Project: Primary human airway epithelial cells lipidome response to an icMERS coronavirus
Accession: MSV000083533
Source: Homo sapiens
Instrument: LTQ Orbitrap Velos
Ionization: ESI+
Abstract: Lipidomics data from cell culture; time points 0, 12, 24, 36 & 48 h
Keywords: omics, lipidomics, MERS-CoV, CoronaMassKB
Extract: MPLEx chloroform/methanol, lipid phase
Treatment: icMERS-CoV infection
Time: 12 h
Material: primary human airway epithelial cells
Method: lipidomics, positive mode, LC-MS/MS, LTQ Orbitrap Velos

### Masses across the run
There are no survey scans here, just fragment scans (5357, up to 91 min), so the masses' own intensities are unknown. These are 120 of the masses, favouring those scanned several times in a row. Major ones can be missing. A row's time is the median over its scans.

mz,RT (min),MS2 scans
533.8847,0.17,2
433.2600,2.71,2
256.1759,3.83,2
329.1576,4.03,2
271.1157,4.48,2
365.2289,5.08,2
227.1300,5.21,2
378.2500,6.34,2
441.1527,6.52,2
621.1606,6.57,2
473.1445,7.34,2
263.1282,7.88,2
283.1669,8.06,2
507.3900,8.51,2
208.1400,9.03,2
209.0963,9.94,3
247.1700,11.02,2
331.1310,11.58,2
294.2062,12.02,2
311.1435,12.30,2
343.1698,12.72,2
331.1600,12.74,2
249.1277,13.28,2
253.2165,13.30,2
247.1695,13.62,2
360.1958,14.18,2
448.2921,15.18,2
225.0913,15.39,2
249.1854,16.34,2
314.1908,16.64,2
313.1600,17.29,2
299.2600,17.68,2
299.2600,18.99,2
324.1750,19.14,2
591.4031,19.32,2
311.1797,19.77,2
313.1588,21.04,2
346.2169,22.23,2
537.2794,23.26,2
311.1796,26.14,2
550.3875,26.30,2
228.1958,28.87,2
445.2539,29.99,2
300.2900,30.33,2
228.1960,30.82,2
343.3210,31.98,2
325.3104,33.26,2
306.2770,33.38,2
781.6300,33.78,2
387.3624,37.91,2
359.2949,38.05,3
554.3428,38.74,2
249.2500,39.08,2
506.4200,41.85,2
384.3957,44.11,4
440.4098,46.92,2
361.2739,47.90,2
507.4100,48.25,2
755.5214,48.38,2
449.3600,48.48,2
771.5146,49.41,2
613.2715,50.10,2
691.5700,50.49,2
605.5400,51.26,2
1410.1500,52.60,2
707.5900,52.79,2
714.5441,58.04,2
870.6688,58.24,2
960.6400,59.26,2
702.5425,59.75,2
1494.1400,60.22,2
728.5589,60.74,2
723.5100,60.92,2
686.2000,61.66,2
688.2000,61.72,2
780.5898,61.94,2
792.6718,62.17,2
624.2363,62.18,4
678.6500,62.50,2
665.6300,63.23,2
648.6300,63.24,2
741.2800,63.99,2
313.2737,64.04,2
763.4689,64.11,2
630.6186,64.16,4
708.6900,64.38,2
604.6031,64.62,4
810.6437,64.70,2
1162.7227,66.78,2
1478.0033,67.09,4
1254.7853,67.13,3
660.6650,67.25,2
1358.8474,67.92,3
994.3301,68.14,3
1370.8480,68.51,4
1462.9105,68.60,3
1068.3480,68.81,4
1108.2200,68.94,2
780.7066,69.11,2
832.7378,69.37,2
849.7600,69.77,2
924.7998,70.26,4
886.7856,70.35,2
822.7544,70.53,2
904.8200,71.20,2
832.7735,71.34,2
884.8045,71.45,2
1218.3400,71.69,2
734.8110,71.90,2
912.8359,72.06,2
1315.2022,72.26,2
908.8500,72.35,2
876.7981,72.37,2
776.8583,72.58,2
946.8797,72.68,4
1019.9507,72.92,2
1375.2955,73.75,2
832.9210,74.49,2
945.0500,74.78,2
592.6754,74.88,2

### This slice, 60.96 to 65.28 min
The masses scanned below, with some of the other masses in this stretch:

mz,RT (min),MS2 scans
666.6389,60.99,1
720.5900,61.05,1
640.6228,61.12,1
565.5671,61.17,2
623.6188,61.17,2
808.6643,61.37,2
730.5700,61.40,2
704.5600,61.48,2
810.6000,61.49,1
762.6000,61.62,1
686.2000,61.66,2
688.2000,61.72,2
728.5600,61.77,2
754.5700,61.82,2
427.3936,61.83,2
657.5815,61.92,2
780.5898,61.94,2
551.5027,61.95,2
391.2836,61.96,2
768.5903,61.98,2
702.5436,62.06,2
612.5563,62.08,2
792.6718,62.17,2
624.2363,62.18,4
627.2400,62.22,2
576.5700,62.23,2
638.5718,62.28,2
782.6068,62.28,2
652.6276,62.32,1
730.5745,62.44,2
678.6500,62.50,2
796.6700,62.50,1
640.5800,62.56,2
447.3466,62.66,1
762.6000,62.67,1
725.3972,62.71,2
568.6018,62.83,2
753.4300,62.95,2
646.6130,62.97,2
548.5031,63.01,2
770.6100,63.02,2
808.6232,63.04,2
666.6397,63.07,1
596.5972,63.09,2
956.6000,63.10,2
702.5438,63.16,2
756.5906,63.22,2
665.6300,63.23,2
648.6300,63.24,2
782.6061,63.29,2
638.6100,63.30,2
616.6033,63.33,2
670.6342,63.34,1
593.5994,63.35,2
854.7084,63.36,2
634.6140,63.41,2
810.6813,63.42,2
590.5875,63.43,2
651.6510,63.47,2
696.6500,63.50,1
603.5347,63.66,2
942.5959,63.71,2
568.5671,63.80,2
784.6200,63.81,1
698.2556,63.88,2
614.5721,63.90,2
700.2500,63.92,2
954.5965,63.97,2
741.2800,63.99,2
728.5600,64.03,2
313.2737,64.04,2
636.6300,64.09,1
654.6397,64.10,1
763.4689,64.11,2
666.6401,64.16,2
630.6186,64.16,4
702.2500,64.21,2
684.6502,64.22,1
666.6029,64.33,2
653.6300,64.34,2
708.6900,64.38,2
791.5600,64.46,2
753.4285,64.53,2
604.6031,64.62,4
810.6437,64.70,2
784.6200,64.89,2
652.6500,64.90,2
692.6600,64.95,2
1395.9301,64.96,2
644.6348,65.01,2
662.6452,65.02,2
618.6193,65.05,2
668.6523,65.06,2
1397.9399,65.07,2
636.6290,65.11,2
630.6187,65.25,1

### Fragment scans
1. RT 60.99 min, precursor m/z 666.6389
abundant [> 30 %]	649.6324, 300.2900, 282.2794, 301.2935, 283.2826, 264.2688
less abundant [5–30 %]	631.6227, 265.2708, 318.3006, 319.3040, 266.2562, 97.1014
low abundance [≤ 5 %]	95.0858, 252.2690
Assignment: Ion formula C42H84NO4+; adduct and structure open.

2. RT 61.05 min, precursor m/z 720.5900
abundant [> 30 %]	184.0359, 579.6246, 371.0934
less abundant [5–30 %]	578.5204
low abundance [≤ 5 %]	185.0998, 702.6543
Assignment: Ion formula probably C40H83NO7P+.

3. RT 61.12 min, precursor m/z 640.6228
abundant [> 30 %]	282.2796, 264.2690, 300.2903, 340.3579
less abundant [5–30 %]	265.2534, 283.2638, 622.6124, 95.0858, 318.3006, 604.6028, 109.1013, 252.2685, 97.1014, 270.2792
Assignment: Likely formula C40H81NO4 ([M+H]+, ion C40H82NO4+). Likely class: Sphingolipids.
Annotated peaks: 95.0858: C7H11+ | 97.1014: C7H13+ | 109.1013: C8H13+ | 252.2685: C17H34N+ | 264.2690: C18H34N+ | 265.2534: C18H33O+ | 270.2792: C17H36NO+ | 282.2796: C18H36NO+ | 283.2638: C18H35O2+ | 300.2903: C18H38NO2+ | 318.3006: C18H40NO3+ | 340.3579: C22H46NO+ | 604.6028: C40H78NO2+ | 622.6124: C40H80NO3+

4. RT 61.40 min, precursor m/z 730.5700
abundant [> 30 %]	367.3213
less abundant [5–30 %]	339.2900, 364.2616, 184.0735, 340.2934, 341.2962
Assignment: Ion formula C41H81NO7P+; adduct and structure open. Likely class: Glycerophospholipids.
Annotated peaks: 184.0735: C5H15NO4P+ | 339.2900: C21H39O3+ | 364.2616: C18H39NO4P+ | 367.3213: C23H43O3+

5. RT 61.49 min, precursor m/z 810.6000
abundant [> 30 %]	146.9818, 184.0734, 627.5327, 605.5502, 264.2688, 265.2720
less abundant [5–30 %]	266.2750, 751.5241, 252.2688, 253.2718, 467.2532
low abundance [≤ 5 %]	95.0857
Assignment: Ion formula probably C46H85NO8P+. This spectrum alone may not be enough to confirm it.
Annotated peaks: 95.0857: C7H11+ | 184.0734: C5H15NO4P+ | 252.2688: C17H34N+ | 264.2688: C18H34N+ | 605.5502: C39H73O4+ | 627.5327: C41H71O4+ | 751.5241: C43H76O8P+

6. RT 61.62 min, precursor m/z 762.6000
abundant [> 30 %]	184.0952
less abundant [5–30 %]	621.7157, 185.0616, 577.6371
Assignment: Ion formula probably C42H85NO8P+.

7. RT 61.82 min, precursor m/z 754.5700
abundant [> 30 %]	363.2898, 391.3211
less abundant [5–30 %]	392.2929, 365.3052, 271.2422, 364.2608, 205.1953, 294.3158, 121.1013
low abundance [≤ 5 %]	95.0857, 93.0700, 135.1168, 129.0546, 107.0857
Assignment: C43H80NO7P, seen as [M+H]+: PE O-38:4. Sum composition; the individual chains are not resolved. (ether phosphatidylethanolamine).
Annotated peaks: 93.0700: C7H9+ | 95.0857: C7H11+ | 107.0857: C8H11+ | 121.1013: C9H13+ | 129.0546: C6H9O3+ | 135.1168: C10H15+ | 205.1953: C15H25+ | 271.2422: C20H31+ | 294.3158: C20H40N+ | 363.2898: C23H39O3+ | 364.2608: C18H39NO4P+ | 365.3052: C23H41O3+ | 391.3211: C25H43O3+ | 392.2929: C20H43NO4P+

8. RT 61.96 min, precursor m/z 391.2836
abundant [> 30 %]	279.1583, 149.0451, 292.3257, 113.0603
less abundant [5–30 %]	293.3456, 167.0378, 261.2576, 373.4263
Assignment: Likely formula C24H38O4 ([M+H]+, ion C24H39O4+).

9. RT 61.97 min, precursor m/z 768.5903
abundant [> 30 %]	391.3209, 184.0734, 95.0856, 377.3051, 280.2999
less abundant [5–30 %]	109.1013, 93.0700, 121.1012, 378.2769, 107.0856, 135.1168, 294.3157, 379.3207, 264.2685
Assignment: Ion formula C44H83NO7P+; adduct and structure open. Likely class: Glycerophospholipids.
Annotated peaks: 93.0700: C7H9+ | 95.0856: C7H11+ | 107.0856: C8H11+ | 109.1013: C8H13+ | 121.1012: C9H13+ | 135.1168: C10H15+ | 184.0734: C5H15NO4P+ | 264.2685: C18H34N+ | 280.2999: C19H38N+ | 294.3157: C20H40N+ | 377.3051: C24H41O3+ | 378.2769: C19H41NO4P+ | 379.3207: C24H43O3+ | 391.3209: C25H43O3+

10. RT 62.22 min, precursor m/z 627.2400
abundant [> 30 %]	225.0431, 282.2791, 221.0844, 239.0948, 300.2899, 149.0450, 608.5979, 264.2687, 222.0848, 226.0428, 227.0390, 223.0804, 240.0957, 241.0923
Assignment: Not annotated.

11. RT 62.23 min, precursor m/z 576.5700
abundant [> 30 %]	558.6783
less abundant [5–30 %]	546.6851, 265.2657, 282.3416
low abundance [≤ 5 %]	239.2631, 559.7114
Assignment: Likely inorganic or metal-containing ion.

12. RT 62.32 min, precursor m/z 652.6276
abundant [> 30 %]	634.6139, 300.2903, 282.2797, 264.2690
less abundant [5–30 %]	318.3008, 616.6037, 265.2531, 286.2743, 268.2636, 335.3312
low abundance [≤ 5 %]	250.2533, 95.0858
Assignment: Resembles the [M+H]+ spectrum of Cer 40:1;O2 (m/z 622.6133); the precursor differs by +CH2O. Likely C41H81NO4, observed as [M+H]+. The link is tentative.
Annotated peaks: 95.0858: C7H11+ | 264.2690: C18H34N+ | 282.2797: C18H36NO+ | 300.2903: C18H38NO2+ | 616.6037: C41H78NO2+ | 634.6139: C41H80NO3+

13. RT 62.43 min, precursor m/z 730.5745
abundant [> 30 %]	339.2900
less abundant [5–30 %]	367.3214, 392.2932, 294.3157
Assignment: Ion formula C41H81NO7P+; adduct and structure open. Likely class: Glycerophospholipids.
Annotated peaks: 294.3157: C20H40N+ | 339.2900: C21H39O3+ | 367.3214: C23H43O3+

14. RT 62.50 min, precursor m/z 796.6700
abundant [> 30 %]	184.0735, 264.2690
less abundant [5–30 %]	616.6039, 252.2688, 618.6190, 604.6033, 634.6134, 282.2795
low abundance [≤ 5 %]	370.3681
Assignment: [M+H]+ of HexCer 18:1;O2/23:1, C47H89NO8 (rule-based lipid annotation).
Annotated peaks: 252.2688: C17H34N+ | 264.2690: C18H34N+ | 282.2795: C18H36NO+ | 370.3681: C23H48NO2+ | 604.6033: C40H78NO2+ | 616.6039: C41H78NO2+ | 618.6190: C41H80NO2+ | 634.6134: C41H80NO3+

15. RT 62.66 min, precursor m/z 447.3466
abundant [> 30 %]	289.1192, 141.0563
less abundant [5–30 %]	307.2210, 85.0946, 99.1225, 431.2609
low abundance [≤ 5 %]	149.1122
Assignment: Ion formula probably C28H47O4+. Much of the strong signal is not assigned to this ion.

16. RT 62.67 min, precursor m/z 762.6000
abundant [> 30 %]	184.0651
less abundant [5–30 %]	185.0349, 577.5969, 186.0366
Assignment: Ion formula probably C42H85NO8P+. Likely class: Glycerophospholipids.

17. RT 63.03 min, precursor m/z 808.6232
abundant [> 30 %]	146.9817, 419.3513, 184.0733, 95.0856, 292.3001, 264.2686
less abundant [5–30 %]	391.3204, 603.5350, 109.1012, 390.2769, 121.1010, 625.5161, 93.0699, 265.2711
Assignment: Ion formula probably C47H87NO7P+. Likely class: Glycerophospholipids.
Annotated peaks: 93.0699: C7H9+ | 95.0856: C7H11+ | 109.1012: C8H13+ | 121.1010: C9H13+ | 184.0733: C5H15NO4P+ | 264.2686: C18H34N+ | 292.3001: C20H38N+ | 390.2769: C20H41NO4P+ | 391.3204: C25H43O3+ | 419.3513: C27H47O3+ | 603.5350: C39H71O4+ | 625.5161: C34H74O7P+

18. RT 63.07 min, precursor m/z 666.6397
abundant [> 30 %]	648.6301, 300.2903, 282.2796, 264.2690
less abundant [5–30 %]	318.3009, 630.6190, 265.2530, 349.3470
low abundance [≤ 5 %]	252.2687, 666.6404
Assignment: Likely formula C42H83NO4 ([M+H]+, ion C42H84NO4+). Likely class: Sphingolipids.
Annotated peaks: 252.2687: C17H34N+ | 264.2690: C18H34N+ | 265.2530: C18H33O+ | 282.2796: C18H36NO+ | 300.2903: C18H38NO2+ | 318.3009: C18H40NO3+ | 349.3470: C24H45O+ | 630.6190: C42H80NO2+ | 648.6301: C42H82NO3+ | 666.6404: C42H84NO4+ precursor

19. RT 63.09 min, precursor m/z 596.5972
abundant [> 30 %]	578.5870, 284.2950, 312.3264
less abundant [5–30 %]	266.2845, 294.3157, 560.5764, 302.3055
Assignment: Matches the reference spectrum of Cer 38:0;O2: C38H77NO3, ion [M+H]+. Sum composition; the individual chains are not resolved.
Annotated peaks: 266.2845: C18H36N+ | 284.2950: C18H38NO+ | 294.3157: C20H40N+ | 302.3055: C18H40NO2+ | 312.3264: C20H42NO+ | 560.5764: C38H74NO+ | 578.5870: C38H76NO2+

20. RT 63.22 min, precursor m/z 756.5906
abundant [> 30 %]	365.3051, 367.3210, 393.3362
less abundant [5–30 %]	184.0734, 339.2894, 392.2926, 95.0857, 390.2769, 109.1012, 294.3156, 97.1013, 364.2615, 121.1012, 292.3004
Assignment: Ion formula C43H83NO7P+; adduct and structure open. Likely class: Glycerophospholipids.
Annotated peaks: 95.0857: C7H11+ | 97.1013: C7H13+ | 109.1012: C8H13+ | 121.1012: C9H13+ | 184.0734: C5H15NO4P+ | 292.3004: C20H38N+ | 294.3156: C20H40N+ | 339.2894: C21H39O3+ | 364.2615: C18H39NO4P+ | 365.3051: C23H41O3+ | 367.3210: C23H43O3+ | 390.2769: C20H41NO4P+ | 392.2926: C20H43NO4P+ | 393.3362: C25H45O3+

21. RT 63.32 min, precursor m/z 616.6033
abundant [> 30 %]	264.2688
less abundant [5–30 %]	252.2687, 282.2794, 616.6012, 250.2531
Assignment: [M+H-H2O]+ of Cer 18:1;O2/23:1, C41H79NO3 (rule-based lipid annotation).
Annotated peaks: 250.2531: C17H32N+ | 252.2687: C17H34N+ | 264.2688: C18H34N+ | 282.2794: C18H36NO+ | 616.6012: C41H78NO2+ precursor

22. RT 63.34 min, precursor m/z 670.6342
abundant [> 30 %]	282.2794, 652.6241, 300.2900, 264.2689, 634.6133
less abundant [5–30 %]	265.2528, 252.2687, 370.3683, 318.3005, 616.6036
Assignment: Likely formula C41H83NO5 ([M+H]+, ion C41H84NO5+).
Annotated peaks: 252.2687: C17H34N+ | 264.2689: C18H34N+ | 265.2528: C18H33O+ | 282.2794: C18H36NO+ | 300.2900: C18H38NO2+ | 318.3005: C18H40NO3+ | 370.3683: C23H48NO2+ | 616.6036: C41H78NO2+ | 634.6133: C41H80NO3+ | 652.6241: C41H82NO4+

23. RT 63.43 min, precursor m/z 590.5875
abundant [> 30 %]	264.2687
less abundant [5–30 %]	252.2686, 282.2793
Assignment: Fragments are those of a ceramide. Mass fits Cer 18:1;O2/21:0, C39H77NO3, as [M+H-H2O]+. Double-bond positions are not determined.
Annotated peaks: 252.2686: C17H34N+ | 264.2687: C18H34N+ | 282.2793: C18H36NO+

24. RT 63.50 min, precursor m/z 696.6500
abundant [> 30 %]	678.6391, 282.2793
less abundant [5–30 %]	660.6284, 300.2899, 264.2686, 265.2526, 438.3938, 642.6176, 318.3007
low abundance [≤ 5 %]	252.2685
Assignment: Likely formula C43H85NO5 ([M+H]+, ion C43H86NO5+). Likely class: Sphingolipids.
Annotated peaks: 252.2685: C17H34N+ | 264.2686: C18H34N+ | 265.2526: C18H33O+ | 282.2793: C18H36NO+ | 300.2899: C18H38NO2+ | 318.3007: C18H40NO3+ | 438.3938: C27H52NO3+ | 642.6176: C43H80NO2+ | 660.6284: C43H82NO3+ | 678.6391: C43H84NO4+

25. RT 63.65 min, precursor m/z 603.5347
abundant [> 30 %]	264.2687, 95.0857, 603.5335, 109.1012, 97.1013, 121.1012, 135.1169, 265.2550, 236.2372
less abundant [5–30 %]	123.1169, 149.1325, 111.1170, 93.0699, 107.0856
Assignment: By mass alone: 149.1325 C11H17+, 135.1169 C10H15+, 123.1169 C9H15+, 121.1012 C9H13+, 111.1170 C8H15+, 109.1012 C8H13+, 107.0856 C8H11+, 97.1013 C7H13+, 95.0857 C7H11+, 93.0699 C7H9+.

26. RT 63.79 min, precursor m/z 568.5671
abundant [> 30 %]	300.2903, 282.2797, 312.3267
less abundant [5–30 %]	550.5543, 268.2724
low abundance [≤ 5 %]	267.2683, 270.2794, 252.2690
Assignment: Likely the lipid Cer 36:0;O2 (C36H73NO3, [M+H]+).
Annotated peaks: 252.2690: C17H34N+ | 267.2683: C18H35O+ | 270.2794: C17H36NO+ | 282.2797: C18H36NO+ | 300.2903: C18H38NO2+ | 312.3267: C20H42NO+ | 550.5543: C36H72NO2+

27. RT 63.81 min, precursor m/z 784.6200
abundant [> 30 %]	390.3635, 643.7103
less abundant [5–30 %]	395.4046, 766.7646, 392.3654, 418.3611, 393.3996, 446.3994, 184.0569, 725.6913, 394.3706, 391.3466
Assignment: Ion formula probably C45H87NO7P+. This scan alone may not settle the call.

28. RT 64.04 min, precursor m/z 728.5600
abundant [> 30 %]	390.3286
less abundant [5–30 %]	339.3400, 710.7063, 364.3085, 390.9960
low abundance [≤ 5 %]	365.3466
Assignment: Ion formula probably C41H79NO7P+. This scan alone may not settle the call.

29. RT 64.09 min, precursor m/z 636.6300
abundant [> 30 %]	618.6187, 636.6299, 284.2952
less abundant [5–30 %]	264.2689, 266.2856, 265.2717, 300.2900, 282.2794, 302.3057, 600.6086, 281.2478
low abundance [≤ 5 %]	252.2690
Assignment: Ion formula C41H82NO3+; adduct and structure open. Likely class: Sphingolipids.
Annotated peaks: 252.2690: C17H34N+ | 264.2689: C18H34N+ | 266.2856: C18H36N+ | 281.2478: C18H33O2+ | 282.2794: C18H36NO+ | 284.2952: C18H38NO+ | 300.2900: C18H38NO2+ | 302.3057: C18H40NO2+ | 600.6086: C41H78NO+ | 618.6187: C41H80NO2+ | 636.6299: C41H82NO3+ precursor

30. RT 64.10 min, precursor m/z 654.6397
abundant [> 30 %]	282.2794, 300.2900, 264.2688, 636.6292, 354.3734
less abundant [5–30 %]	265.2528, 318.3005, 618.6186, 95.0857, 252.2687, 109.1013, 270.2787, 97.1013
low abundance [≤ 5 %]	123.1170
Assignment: Likely the lipid Cer 41:0;O3 (C41H83NO4, [M+H]+).
Annotated peaks: 95.0857: C7H11+ | 97.1013: C7H13+ | 109.1013: C8H13+ | 123.1170: C9H15+ | 252.2687: C17H34N+ | 264.2688: C18H34N+ | 265.2528: C18H33O+ | 270.2787: C17H36NO+ | 282.2794: C18H36NO+ | 300.2900: C18H38NO2+ | 318.3005: C18H40NO3+ | 354.3734: C23H48NO+ | 618.6186: C41H80NO2+ | 636.6292: C41H82NO3+

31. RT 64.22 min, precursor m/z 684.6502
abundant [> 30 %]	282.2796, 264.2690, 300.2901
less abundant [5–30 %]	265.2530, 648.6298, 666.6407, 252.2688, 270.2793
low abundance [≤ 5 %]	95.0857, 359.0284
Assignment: Ion formula C42H86NO5+; adduct and structure open.
Annotated peaks: 95.0857: C7H11+ | 252.2688: C17H34N+ | 264.2690: C18H34N+ | 265.2530: C18H33O+ | 270.2793: C17H36NO+ | 282.2796: C18H36NO+ | 300.2901: C18H38NO2+ | 648.6298: C42H82NO3+ | 666.6407: C42H84NO4+

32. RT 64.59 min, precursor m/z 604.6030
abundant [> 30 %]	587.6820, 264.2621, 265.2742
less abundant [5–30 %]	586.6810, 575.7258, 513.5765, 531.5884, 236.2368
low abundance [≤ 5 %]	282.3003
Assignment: Ion formula probably C40H78NO2+. Much of the strong signal is not assigned to this ion.

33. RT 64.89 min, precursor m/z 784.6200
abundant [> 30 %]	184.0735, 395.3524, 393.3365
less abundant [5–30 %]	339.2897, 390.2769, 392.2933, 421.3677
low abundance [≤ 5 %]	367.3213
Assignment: [M+H]+ of PE O-40:3, C45H86NO7P.
Annotated peaks: 184.0735: C5H15NO4P+ | 339.2897: C21H39O3+ | 367.3213: C23H43O3+ | 390.2769: C20H41NO4P+ | 393.3365: C25H45O3+ | 395.3524: C25H47O3+ | 421.3677: C27H49O3+

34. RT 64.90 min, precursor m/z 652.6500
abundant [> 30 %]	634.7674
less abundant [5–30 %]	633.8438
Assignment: Likely inorganic or metal-containing ion.

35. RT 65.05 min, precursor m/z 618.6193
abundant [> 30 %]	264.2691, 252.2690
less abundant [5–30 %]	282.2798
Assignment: Ion formula C41H80NO2+; adduct and structure open. Likely class: Sphingolipids.
Annotated peaks: 252.2690: C17H34N+ | 264.2691: C18H34N+ | 282.2798: C18H36NO+

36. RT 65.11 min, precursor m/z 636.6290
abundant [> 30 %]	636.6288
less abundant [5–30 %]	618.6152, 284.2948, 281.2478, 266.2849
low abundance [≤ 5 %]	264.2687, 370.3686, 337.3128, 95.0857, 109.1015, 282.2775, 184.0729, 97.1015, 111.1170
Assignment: Cer 18:1;O2/23:0, C41H81NO3, [M+H]+; ceramide by its class-specific fragments.
Annotated peaks: 95.0857: C7H11+ | 97.1015: C7H13+ | 109.1015: C8H13+ | 111.1170: C8H15+ | 264.2687: C18H34N+ | 266.2849: C18H36N+ | 281.2478: C18H33O2+ | 284.2948: C18H38NO+ | 370.3686: C23H48NO2+ | 636.6288: C41H82NO3+ precursor

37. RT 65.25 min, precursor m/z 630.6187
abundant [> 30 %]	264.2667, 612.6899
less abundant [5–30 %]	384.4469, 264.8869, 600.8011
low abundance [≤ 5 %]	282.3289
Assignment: Fragments are those of a ceramide. Mass fits Cer 18:1;O2/24:1, C42H81NO3, as [M+H-H2O]+.

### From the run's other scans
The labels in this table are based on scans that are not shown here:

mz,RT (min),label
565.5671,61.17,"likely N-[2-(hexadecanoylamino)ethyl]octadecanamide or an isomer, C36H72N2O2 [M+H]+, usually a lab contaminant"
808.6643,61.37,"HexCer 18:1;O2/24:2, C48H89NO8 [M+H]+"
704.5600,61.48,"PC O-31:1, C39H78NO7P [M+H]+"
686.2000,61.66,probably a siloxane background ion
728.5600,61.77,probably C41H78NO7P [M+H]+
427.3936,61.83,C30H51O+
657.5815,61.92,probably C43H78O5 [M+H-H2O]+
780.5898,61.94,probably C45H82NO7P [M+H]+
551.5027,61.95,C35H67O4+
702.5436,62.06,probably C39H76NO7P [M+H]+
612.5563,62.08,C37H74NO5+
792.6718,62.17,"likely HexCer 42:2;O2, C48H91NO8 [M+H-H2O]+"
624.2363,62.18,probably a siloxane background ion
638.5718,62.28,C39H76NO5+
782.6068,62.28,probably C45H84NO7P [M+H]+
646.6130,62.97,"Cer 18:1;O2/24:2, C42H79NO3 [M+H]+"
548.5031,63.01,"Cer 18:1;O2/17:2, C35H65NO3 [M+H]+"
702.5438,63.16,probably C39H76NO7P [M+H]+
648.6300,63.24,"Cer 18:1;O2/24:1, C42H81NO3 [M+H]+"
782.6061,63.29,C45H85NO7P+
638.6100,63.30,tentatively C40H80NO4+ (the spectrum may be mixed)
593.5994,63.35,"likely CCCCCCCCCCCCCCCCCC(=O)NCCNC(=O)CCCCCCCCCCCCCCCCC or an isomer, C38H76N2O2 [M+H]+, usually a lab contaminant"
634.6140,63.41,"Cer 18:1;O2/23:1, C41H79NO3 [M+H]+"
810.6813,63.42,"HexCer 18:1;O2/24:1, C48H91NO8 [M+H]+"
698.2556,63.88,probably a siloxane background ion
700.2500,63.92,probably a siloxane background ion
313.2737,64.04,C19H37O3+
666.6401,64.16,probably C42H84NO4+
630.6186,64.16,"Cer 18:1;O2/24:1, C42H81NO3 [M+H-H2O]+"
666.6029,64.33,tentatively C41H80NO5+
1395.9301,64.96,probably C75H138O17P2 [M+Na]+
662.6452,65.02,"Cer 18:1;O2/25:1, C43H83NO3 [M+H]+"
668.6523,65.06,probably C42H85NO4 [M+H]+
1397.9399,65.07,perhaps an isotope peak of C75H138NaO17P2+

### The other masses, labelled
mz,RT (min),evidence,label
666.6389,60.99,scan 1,probably C42H84NO4+
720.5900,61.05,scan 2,tentatively C40H83NO7P+
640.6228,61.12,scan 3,probably C40H81NO4 [M+H]+
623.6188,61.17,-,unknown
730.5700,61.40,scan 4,C41H81NO7P+
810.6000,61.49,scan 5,tentatively C46H85NO8P+
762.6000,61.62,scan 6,tentatively C42H85NO8P+
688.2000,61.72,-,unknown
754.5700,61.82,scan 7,"putatively PE O-38:4, C43H80NO7P [M+H]+"
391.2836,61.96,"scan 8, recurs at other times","probably C24H38O4 [M+H]+ (perhaps background, or a peak's tail)"
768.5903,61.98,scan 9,C44H83NO7P+
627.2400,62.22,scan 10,unknown
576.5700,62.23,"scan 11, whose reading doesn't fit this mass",unknown
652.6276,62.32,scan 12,probably C41H81NO4 [M+H]+
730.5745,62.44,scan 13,C41H81NO7P+
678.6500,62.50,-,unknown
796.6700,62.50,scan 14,"HexCer 18:1;O2/23:1, C47H89NO8 [M+H]+"
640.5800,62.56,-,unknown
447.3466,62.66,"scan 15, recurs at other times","tentatively C28H47O4+ (the spectrum may be mixed) (perhaps background, or a peak's tail)"
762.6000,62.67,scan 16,tentatively C42H85NO8P+
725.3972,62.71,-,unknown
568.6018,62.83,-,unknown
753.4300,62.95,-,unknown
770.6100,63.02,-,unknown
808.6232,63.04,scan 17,tentatively C47H87NO7P+
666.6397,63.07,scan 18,probably C42H83NO4 [M+H]+
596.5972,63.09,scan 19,"putatively Cer 38:0;O2, C38H77NO3 [M+H]+"
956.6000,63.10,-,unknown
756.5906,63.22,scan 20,C43H83NO7P+
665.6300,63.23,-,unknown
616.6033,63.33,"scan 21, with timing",probably [M+H-H2O]+ of the molecule that gives 634.6140 (Cer 18:1;O2/23:1)
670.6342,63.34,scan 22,probably C41H83NO5 [M+H]+
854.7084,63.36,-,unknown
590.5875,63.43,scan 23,"Cer 18:1;O2/21:0, C39H77NO3 [M+H-H2O]+"
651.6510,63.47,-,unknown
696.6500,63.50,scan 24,probably C43H85NO5 [M+H]+
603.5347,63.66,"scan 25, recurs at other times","unknown (perhaps background, or a peak's tail)"
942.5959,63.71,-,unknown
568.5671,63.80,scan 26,"likely Cer 36:0;O2, C36H73NO3 [M+H]+"
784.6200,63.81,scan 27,tentatively C45H87NO7P+
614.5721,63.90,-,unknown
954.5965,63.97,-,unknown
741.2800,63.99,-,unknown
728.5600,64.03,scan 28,tentatively C41H79NO7P+
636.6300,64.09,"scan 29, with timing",probably [M+H-H2O]+ of the molecule that gives 654.6397 (likely Cer 41:0;O3)
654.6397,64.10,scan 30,"likely Cer 41:0;O3, C41H83NO4 [M+H]+"
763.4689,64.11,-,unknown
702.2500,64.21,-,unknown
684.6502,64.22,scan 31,C42H86NO5+
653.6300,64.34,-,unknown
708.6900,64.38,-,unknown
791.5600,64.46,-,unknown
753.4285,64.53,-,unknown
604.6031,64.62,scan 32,tentatively C40H78NO2+ (the spectrum may be mixed)
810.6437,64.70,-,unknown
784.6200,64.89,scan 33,"PE O-40:3, C45H86NO7P [M+H]+"
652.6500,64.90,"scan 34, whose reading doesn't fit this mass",unknown
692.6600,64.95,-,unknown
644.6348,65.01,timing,probably [M+H-H2O]+ of the molecule that gives 662.6452 (Cer 18:1;O2/25:1)
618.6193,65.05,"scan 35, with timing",probably [M+H-H2O]+ of the molecule that gives 636.6290 (Cer 18:1;O2/23:0)
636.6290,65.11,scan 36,"Cer 18:1;O2/23:0, C41H81NO3 [M+H]+"
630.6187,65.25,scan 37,"Cer 18:1;O2/24:1, C42H81NO3 [M+H-H2O]+"

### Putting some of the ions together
- At 63.41 min, 2 masses probably come from one molecule, Cer 18:1;O2/23:1 (C41H79NO3): 634.6140 [M+H]+ and 616.6033 [M+H-H2O]+.
- At 64.10 min, 2 masses probably come from one molecule, likely Cer 41:0;O3 (C41H83NO4): 654.6397 [M+H]+ and 636.6300 [M+H-H2O]+.
- At 65.02 min, 2 masses probably come from one molecule, Cer 18:1;O2/25:1 (C43H83NO3): 662.6452 [M+H]+ and 644.6348 [M+H-H2O]+.
- At 65.11 min, 2 masses probably come from one molecule, Cer 18:1;O2/23:0 (C41H81NO3): 636.6290 [M+H]+ and 618.6193 [M+H-H2O]+.